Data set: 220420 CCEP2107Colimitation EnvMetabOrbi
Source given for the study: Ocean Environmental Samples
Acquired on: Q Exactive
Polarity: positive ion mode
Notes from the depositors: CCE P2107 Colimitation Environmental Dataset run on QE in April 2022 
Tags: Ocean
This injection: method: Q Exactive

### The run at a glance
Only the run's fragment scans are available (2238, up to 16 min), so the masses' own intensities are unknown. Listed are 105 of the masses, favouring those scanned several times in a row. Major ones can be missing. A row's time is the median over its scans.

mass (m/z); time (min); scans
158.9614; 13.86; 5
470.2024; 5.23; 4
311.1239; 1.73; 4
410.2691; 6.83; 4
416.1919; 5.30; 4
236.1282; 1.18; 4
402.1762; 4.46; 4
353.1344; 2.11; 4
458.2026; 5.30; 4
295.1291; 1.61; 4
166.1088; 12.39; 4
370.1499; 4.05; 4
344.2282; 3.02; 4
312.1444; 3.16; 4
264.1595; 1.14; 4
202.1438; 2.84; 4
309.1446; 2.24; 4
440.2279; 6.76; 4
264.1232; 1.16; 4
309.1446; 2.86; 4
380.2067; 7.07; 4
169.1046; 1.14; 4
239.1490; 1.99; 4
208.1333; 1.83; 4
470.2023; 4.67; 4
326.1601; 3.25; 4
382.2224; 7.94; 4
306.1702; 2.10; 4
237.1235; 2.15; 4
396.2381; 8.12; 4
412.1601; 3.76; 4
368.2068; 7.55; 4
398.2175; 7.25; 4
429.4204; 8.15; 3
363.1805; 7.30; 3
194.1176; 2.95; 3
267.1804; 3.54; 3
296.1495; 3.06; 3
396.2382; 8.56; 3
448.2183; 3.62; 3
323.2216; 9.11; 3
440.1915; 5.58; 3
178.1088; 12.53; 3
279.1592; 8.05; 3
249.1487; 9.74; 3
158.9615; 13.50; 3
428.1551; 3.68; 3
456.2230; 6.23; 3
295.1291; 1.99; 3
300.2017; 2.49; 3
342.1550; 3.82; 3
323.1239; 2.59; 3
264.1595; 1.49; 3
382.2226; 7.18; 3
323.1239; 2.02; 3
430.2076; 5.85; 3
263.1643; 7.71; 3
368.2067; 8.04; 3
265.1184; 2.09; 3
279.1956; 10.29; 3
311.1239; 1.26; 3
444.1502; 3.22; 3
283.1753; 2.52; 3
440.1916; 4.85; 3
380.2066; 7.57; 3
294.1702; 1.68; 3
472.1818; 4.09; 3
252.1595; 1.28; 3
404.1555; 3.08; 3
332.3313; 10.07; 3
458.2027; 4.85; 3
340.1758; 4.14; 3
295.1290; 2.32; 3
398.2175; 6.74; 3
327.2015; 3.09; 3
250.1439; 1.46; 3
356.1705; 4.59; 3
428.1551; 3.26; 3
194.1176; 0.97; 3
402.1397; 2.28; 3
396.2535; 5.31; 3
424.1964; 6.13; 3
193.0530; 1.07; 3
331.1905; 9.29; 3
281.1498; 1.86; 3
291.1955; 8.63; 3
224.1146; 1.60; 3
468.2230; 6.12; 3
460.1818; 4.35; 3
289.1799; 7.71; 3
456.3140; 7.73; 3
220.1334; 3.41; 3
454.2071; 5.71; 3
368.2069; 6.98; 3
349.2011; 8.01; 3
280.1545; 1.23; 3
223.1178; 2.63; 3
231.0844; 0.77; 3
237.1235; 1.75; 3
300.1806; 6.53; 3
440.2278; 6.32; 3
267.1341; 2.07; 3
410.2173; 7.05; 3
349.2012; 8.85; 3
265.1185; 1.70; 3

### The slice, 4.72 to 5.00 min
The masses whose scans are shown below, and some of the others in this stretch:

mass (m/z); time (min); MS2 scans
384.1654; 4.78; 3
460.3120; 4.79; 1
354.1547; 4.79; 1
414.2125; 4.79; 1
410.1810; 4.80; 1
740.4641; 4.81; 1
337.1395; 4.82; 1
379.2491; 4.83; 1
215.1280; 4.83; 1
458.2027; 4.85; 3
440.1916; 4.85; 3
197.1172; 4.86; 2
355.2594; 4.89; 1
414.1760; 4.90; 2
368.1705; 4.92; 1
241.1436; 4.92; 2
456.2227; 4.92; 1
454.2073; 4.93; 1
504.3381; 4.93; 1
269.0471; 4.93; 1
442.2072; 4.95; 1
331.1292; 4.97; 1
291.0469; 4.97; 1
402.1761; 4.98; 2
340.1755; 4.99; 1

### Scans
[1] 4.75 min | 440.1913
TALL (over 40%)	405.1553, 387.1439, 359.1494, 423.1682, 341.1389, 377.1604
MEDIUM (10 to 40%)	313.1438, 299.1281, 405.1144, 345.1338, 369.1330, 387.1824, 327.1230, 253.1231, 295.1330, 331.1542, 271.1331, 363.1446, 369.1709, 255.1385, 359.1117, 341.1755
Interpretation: Likely formula C21H26O9 ([M+NH4]+, ion C21H30NO9+).
Fragment ions: 405.1553 C21H25O8+ | 387.1439 C21H23O7+ | 377.1604 C20H25O7+ | 369.1330 C21H21O6+ | 363.1446 C19H23O7+ | 359.1494 C20H23O6+ | 345.1338 C19H21O6+ | 341.1389 C20H21O5+ | 331.1542 C19H23O5+ | 327.1230 C19H19O5+ | 313.1438 C19H21O4+ | 299.1281 C18H19O4+ | 295.1330 C19H19O3+ | 271.1331 C17H19O3+ | 255.1385 C17H19O2+

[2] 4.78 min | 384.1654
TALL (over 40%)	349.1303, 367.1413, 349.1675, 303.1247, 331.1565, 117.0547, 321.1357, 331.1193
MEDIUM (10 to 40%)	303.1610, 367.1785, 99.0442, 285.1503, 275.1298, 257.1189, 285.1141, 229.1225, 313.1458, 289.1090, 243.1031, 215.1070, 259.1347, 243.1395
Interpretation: Ion formula C18H26NO8+; adduct and structure open. This scan alone may not settle the call.

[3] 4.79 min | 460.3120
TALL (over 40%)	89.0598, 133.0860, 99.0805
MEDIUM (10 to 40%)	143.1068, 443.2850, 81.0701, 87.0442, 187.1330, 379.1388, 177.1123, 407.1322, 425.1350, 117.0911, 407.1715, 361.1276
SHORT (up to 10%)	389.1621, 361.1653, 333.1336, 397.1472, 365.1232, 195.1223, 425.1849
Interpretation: Likely formula C20H42O10 ([M+NH4]+, ion C20H46NO10+). Class: Organooxygen compounds.
Fragment ions: 443.2850 C20H43O10+ | 195.1223 C8H19O5+ | 187.1330 C10H19O3+ | 177.1123 C8H17O4+ | 143.1068 C8H15O2+ | 133.0860 C6H13O3+ | 117.0911 C6H13O2+ | 99.0805 C6H11O+ | 89.0598 C4H9O2+ | 87.0442 C4H7O2+ | 81.0701 C6H9+

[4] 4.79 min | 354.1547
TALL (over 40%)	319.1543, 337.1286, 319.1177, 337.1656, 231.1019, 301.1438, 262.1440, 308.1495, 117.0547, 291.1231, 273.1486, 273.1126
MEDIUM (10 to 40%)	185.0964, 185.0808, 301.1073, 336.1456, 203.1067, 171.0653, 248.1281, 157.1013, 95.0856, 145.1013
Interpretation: Ion formula C17H24NO7+; adduct and structure open.
Fragment ions: 337.1286 C17H21O7+ | 319.1177 C17H19O6+ | 308.1495 C16H22NO5+ | 301.1073 C17H17O5+ | 291.1231 C16H19O5+ | 273.1126 C16H17O4+ | 262.1440 C15H20NO3+ | 248.1281 C14H18NO3+ | 231.1019 C14H15O3+ | 203.1067 C13H15O2+ | 185.0964 C13H13O+ | 185.0808 C9H13O4+ | 171.0653 C8H11O4+ | 157.1013 C12H13+ | 117.0547 C5H9O3+ | 95.0856 C7H11+

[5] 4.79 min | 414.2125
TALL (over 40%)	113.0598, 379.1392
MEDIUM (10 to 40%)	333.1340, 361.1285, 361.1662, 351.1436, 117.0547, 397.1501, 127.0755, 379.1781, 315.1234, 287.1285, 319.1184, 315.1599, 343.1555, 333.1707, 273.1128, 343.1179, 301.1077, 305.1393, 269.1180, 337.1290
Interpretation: Likely formula C20H28O8 ([M+NH4]+, ion C20H32NO8+).
Fragment ions: 351.1436 C18H23O7+ | 337.1290 C17H21O7+ | 333.1707 C19H25O5+ | 333.1340 C18H21O6+ | 319.1184 C17H19O6+ | 315.1599 C19H23O4+ | 315.1234 C18H19O5+ | 305.1393 C17H21O5+ | 301.1077 C17H17O5+ | 287.1285 C17H19O4+ | 269.1180 C17H17O3+ | 127.0755 C7H11O2+ | 117.0547 C5H9O3+ | 113.0598 C6H9O2+

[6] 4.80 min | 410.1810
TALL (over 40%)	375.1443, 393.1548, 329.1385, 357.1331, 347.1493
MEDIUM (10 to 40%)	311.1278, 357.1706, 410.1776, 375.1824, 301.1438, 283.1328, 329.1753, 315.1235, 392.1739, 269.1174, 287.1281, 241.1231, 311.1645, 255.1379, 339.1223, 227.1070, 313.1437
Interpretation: Ion formula C20H28NO8+; adduct and structure open.
Fragment ions: 410.1776 precursor | 393.1548 C20H25O8+ | 375.1443 C20H23O7+ | 357.1331 C20H21O6+ | 347.1493 C19H23O6+ | 339.1223 C20H19O5+ | 329.1385 C19H21O5+ | 315.1235 C18H19O5+ | 313.1437 C19H21O4+ | 311.1278 C19H19O4+ | 301.1438 C18H21O4+ | 287.1281 C17H19O4+ | 283.1328 C18H19O3+ | 269.1174 C17H17O3+ | 255.1379 C17H19O2+ | 241.1231 C16H17O2+ | 227.1070 C15H15O2+

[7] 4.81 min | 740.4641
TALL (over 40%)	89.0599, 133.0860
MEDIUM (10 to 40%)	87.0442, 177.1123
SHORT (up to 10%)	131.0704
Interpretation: Likely HO-PEG16-OH, OCCOCCOCCOCCOCCOCCOCCOCCOCCOCCOCCOCCOCCOCCOCCOCCO (C32H66O17, [M+NH4]+). Class: Organooxygen compounds.
Fragment ions: 177.1123 C8H17O4+ from *CCOCCOCCOCCO | 133.0860 C6H13O3+ from *CCOCCOCCO | 131.0704 C6H11O3+ | 89.0599 C4H9O2+ from *CCOCCO | 87.0442 C4H7O2+
Candidates for C32H66O17 [M+NH4]+, with the chance of each: HO-PEG16-OH, OCCOCCOCCOCCOCCOCCOCCOCCOCCOCCOCCOCCOCCOCCOCCOCCO, p=0.84 | not listed, p=0.16

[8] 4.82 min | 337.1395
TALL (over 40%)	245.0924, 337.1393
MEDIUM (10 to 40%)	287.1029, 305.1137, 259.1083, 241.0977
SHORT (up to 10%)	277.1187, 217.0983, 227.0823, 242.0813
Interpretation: Ion formula C16H21N2O6+; adduct and structure open.
Fragment ions: 337.1393 precursor | 305.1137 C15H17N2O5+ | 287.1029 C15H15N2O4+ | 277.1187 C14H17N2O4+ | 259.1083 C14H15N2O3+ | 245.0924 C13H13N2O3+ | 242.0813 C14H12NO3+ | 241.0977 C14H13N2O2+ | 227.0823 C13H11N2O2+ | 217.0983 C12H13N2O2+

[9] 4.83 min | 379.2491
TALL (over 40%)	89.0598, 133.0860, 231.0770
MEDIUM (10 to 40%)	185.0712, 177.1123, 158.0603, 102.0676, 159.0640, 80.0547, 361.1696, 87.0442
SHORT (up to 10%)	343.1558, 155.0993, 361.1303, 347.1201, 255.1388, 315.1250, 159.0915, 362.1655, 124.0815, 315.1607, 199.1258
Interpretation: Tentative composition C22H35O5+.
Fragment ions: 87.0442 C4H7O2+

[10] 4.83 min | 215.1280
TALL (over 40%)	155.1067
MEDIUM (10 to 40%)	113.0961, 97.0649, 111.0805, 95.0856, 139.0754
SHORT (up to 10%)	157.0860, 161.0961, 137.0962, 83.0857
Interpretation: Ion formula C11H19O4+; adduct and structure open. Class: Keto acids and derivatives.
Fragment ions: 161.0961 C11H13O+ | 157.0860 C8H13O3+ | 155.1067 C9H15O2+ | 139.0754 C8H11O2+ | 137.0962 C9H13O+ | 113.0961 C7H13O+ | 111.0805 C7H11O+ | 97.0649 C6H9O+ | 95.0856 C7H11+ | 83.0857 C6H11+

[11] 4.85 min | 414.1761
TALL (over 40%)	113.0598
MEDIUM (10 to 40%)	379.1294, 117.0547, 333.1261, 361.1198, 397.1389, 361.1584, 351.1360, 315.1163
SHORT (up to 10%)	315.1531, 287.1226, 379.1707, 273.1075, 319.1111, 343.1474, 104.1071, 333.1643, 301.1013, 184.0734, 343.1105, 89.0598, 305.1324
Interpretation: Tentative composition C19H28NO9+. This scan alone may not settle the call.
Fragment ions: 117.0547 C5H9O3+ | 113.0598 C6H9O2+ | 89.0598 C4H9O2+

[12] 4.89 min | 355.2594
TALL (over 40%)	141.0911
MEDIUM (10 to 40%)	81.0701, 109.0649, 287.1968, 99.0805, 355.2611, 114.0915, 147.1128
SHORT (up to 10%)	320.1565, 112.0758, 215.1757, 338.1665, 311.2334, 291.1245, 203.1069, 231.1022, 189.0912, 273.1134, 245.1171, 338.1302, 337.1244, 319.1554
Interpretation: Likely formula C19H34N2O4 ([M+H]+, ion C19H35N2O4+).
Fragment ions: 355.2611 precursor | 311.2334 C17H31N2O3+ | 287.1968 C14H27N2O4+ | 215.1757 C11H23N2O2+ | 189.0912 C12H13O2+ | 147.1128 C6H15N2O2+ | 141.0911 C8H13O2+ | 114.0915 C6H12NO+ | 112.0758 C6H10NO+ | 109.0649 C7H9O+ | 99.0805 C6H11O+ | 81.0701 C6H9+

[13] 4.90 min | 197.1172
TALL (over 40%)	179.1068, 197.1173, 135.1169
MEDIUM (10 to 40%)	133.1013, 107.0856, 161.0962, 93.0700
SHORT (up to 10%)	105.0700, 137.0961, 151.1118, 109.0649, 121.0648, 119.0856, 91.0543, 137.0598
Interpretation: Level 2: Loliolide | C11H16O3 | [M+H]+ | CC12CC(O)CC(C)(C)C1=CC(=O)O2. Compound class: Organoheterocyclic compounds / Benzofurans.
Fragment ions: 197.1173 precursor | 179.1068 C11H15O2+ | 161.0962 C11H13O+ | 151.1118 C10H15O+ | 137.0961 C9H13O+ | 137.0598 C8H9O2+ | 135.1169 C10H15+ | 133.1013 C10H13+ | 121.0648 C8H9O+ | 119.0856 C9H11+ | 109.0649 C7H9O+ | 107.0856 C8H11+ | 105.0700 C8H9+ | 93.0700 C7H9+ | 91.0543 C7H7+

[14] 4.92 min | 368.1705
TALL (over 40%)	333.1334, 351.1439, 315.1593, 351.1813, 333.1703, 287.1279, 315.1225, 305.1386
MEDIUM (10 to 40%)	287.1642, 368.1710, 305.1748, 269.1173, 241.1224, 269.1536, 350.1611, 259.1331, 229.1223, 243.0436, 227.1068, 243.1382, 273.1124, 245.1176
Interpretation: Ion formula C18H26NO7+; adduct and structure open.
Fragment ions: 368.1710 precursor | 351.1439 C18H23O7+ | 350.1611 C18H24NO6+ | 333.1334 C18H21O6+ | 315.1225 C18H19O5+ | 305.1386 C17H21O5+ | 287.1279 C17H19O4+ | 273.1124 C16H17O4+ | 269.1173 C17H17O3+ | 259.1331 C16H19O3+ | 245.1176 C15H17O3+ | 243.1382 C16H19O2+ | 241.1224 C16H17O2+ | 229.1223 C15H17O2+ | 227.1068 C15H15O2+

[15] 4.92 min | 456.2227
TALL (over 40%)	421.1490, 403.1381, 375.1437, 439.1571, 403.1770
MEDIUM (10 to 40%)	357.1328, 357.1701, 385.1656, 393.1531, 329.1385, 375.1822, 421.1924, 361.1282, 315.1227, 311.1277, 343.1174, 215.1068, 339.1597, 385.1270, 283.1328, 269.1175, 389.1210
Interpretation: Likely formula C22H30O9 ([M+NH4]+, ion C22H34NO9+).

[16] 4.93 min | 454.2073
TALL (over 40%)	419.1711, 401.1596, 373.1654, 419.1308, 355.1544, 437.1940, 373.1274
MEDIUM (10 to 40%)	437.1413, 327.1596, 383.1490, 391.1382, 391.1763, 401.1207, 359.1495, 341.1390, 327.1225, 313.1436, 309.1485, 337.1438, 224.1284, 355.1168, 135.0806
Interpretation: Ion formula C22H32NO9+; adduct and structure open.
Fragment ions: 419.1711 C22H27O8+ | 401.1596 C22H25O7+ | 391.1763 C21H27O7+ | 391.1382 C20H23O8+ | 383.1490 C22H23O6+ | 373.1654 C21H25O6+ | 373.1274 C20H21O7+ | 359.1495 C20H23O6+ | 355.1544 C21H23O5+ | 341.1390 C20H21O5+ | 337.1438 C21H21O4+ | 327.1596 C20H23O4+ | 327.1225 C19H19O5+ | 313.1436 C19H21O4+ | 309.1485 C20H21O3+ | 224.1284 C12H18NO3+ | 135.0806 C9H11O+

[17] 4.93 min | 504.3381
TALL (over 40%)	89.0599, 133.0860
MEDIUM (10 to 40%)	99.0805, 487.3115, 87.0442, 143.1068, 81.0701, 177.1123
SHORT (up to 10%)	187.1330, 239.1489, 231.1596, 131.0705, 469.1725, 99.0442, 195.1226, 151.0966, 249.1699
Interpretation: Likely formula C22H46O11 ([M+NH4]+, ion C22H50NO11+). Class: Organooxygen compounds.
Fragment ions: 487.3115 C22H47O11+ | 249.1699 C12H25O5+ | 239.1489 C10H23O6+ | 231.1596 C12H23O4+ | 195.1226 C8H19O5+ | 187.1330 C10H19O3+ | 177.1123 C8H17O4+ | 151.0966 C6H15O4+ | 143.1068 C8H15O2+ | 133.0860 C6H13O3+ | 131.0705 C6H11O3+ | 99.0805 C6H11O+ | 99.0442 C5H7O2+ | 89.0599 C4H9O2+ | 87.0442 C4H7O2+ | 81.0701 C6H9+

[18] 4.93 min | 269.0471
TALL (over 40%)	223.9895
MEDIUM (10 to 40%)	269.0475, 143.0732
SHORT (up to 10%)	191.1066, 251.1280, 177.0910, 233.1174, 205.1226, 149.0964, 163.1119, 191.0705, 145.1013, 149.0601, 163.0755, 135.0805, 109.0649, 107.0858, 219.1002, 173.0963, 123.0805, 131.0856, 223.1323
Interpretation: Losses from the precursor: C2H7N to 223.9895. Small ions: 149.0964 C10H13O+, 135.0805 C9H11O+.

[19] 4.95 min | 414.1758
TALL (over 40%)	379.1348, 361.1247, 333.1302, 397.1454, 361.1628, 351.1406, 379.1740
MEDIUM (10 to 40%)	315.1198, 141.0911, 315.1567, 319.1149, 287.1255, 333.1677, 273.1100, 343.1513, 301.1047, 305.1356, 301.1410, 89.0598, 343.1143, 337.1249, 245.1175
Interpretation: Ion formula C19H28NO9+; adduct and structure open. This scan alone may not settle the call.

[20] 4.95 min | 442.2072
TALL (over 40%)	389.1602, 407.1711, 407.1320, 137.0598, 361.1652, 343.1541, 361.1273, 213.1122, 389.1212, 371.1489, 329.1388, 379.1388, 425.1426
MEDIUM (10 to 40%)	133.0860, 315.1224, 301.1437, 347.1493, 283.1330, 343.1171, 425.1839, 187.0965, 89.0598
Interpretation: Likely formula C21H28O9 ([M+NH4]+, ion C21H32NO9+).
Fragment ions: 407.1711 C21H27O8+ | 389.1602 C21H25O7+ | 379.1388 C19H23O8+ | 371.1489 C21H23O6+ | 361.1652 C20H25O6+ | 347.1493 C19H23O6+ | 343.1541 C20H23O5+ | 343.1171 C19H19O6+ | 329.1388 C19H21O5+ | 315.1224 C18H19O5+ | 301.1437 C18H21O4+ | 283.1330 C18H19O3+ | 213.1122 C11H17O4+ | 187.0965 C9H15O4+ | 137.0598 C8H9O2+ | 133.0860 C6H13O3+ | 89.0598 C4H9O2+

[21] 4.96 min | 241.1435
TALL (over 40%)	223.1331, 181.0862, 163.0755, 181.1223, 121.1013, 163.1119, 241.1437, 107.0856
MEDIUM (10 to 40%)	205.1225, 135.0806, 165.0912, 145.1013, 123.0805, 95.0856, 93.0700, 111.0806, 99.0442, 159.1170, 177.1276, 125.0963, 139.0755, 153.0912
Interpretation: Likely formula C13H20O4 ([M+H]+, ion C13H21O4+).
Fragment ions: 241.1437 precursor | 223.1331 C13H19O3+ | 205.1225 C13H17O2+ | 181.1223 C11H17O2+ | 181.0862 C10H13O3+ | 177.1276 C12H17O+ | 165.0912 C10H13O2+ | 163.1119 C11H15O+ | 163.0755 C10H11O2+ | 159.1170 C12H15+ | 153.0912 C9H13O2+ | 139.0755 C8H11O2+ | 135.0806 C9H11O+ | 125.0963 C8H13O+ | 123.0805 C8H11O+ | 121.1013 C9H13+ | 111.0806 C7H11O+ | 107.0856 C8H11+ | 99.0442 C5H7O2+ | 95.0856 C7H11+ | 93.0700 C7H9+

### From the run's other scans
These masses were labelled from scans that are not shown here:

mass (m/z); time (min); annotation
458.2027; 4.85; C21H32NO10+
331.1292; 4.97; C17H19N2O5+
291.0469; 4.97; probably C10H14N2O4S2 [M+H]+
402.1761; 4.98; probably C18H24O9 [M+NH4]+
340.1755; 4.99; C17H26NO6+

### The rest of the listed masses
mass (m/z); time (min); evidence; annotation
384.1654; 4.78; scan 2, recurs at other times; probably C18H26NO8+ (perhaps background, or a peak's tail)
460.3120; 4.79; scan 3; probably C20H42O10 [M+NH4]+
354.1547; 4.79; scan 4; C17H24NO7+
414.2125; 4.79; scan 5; probably C20H28O8 [M+NH4]+
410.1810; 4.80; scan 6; C20H28NO8+
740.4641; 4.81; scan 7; likely HO-PEG16-OH, C32H66O17 [M+NH4]+, usually a lab contaminant
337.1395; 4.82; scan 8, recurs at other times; C16H21N2O6+ (perhaps background, or a peak's tail)
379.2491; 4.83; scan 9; tentatively C22H35O5+
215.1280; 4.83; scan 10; C11H19O4+
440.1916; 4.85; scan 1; probably C21H26O9 [M+NH4]+
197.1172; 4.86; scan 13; putatively Loliolide, C11H16O3 [M+H]+
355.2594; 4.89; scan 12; probably C19H34N2O4 [M+H]+
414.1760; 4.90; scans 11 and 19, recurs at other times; tentatively C19H28NO9+ (perhaps background, or a peak's tail)
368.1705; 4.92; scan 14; C18H26NO7+
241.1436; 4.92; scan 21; probably C13H20O4 [M+H]+
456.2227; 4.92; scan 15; probably C22H30O9 [M+NH4]+
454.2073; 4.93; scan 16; C22H32NO9+
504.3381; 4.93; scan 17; probably C22H46O11 [M+NH4]+
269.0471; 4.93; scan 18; unknown
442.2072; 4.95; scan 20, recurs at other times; probably C21H28O9 [M+NH4]+ (perhaps background, or a peak's tail)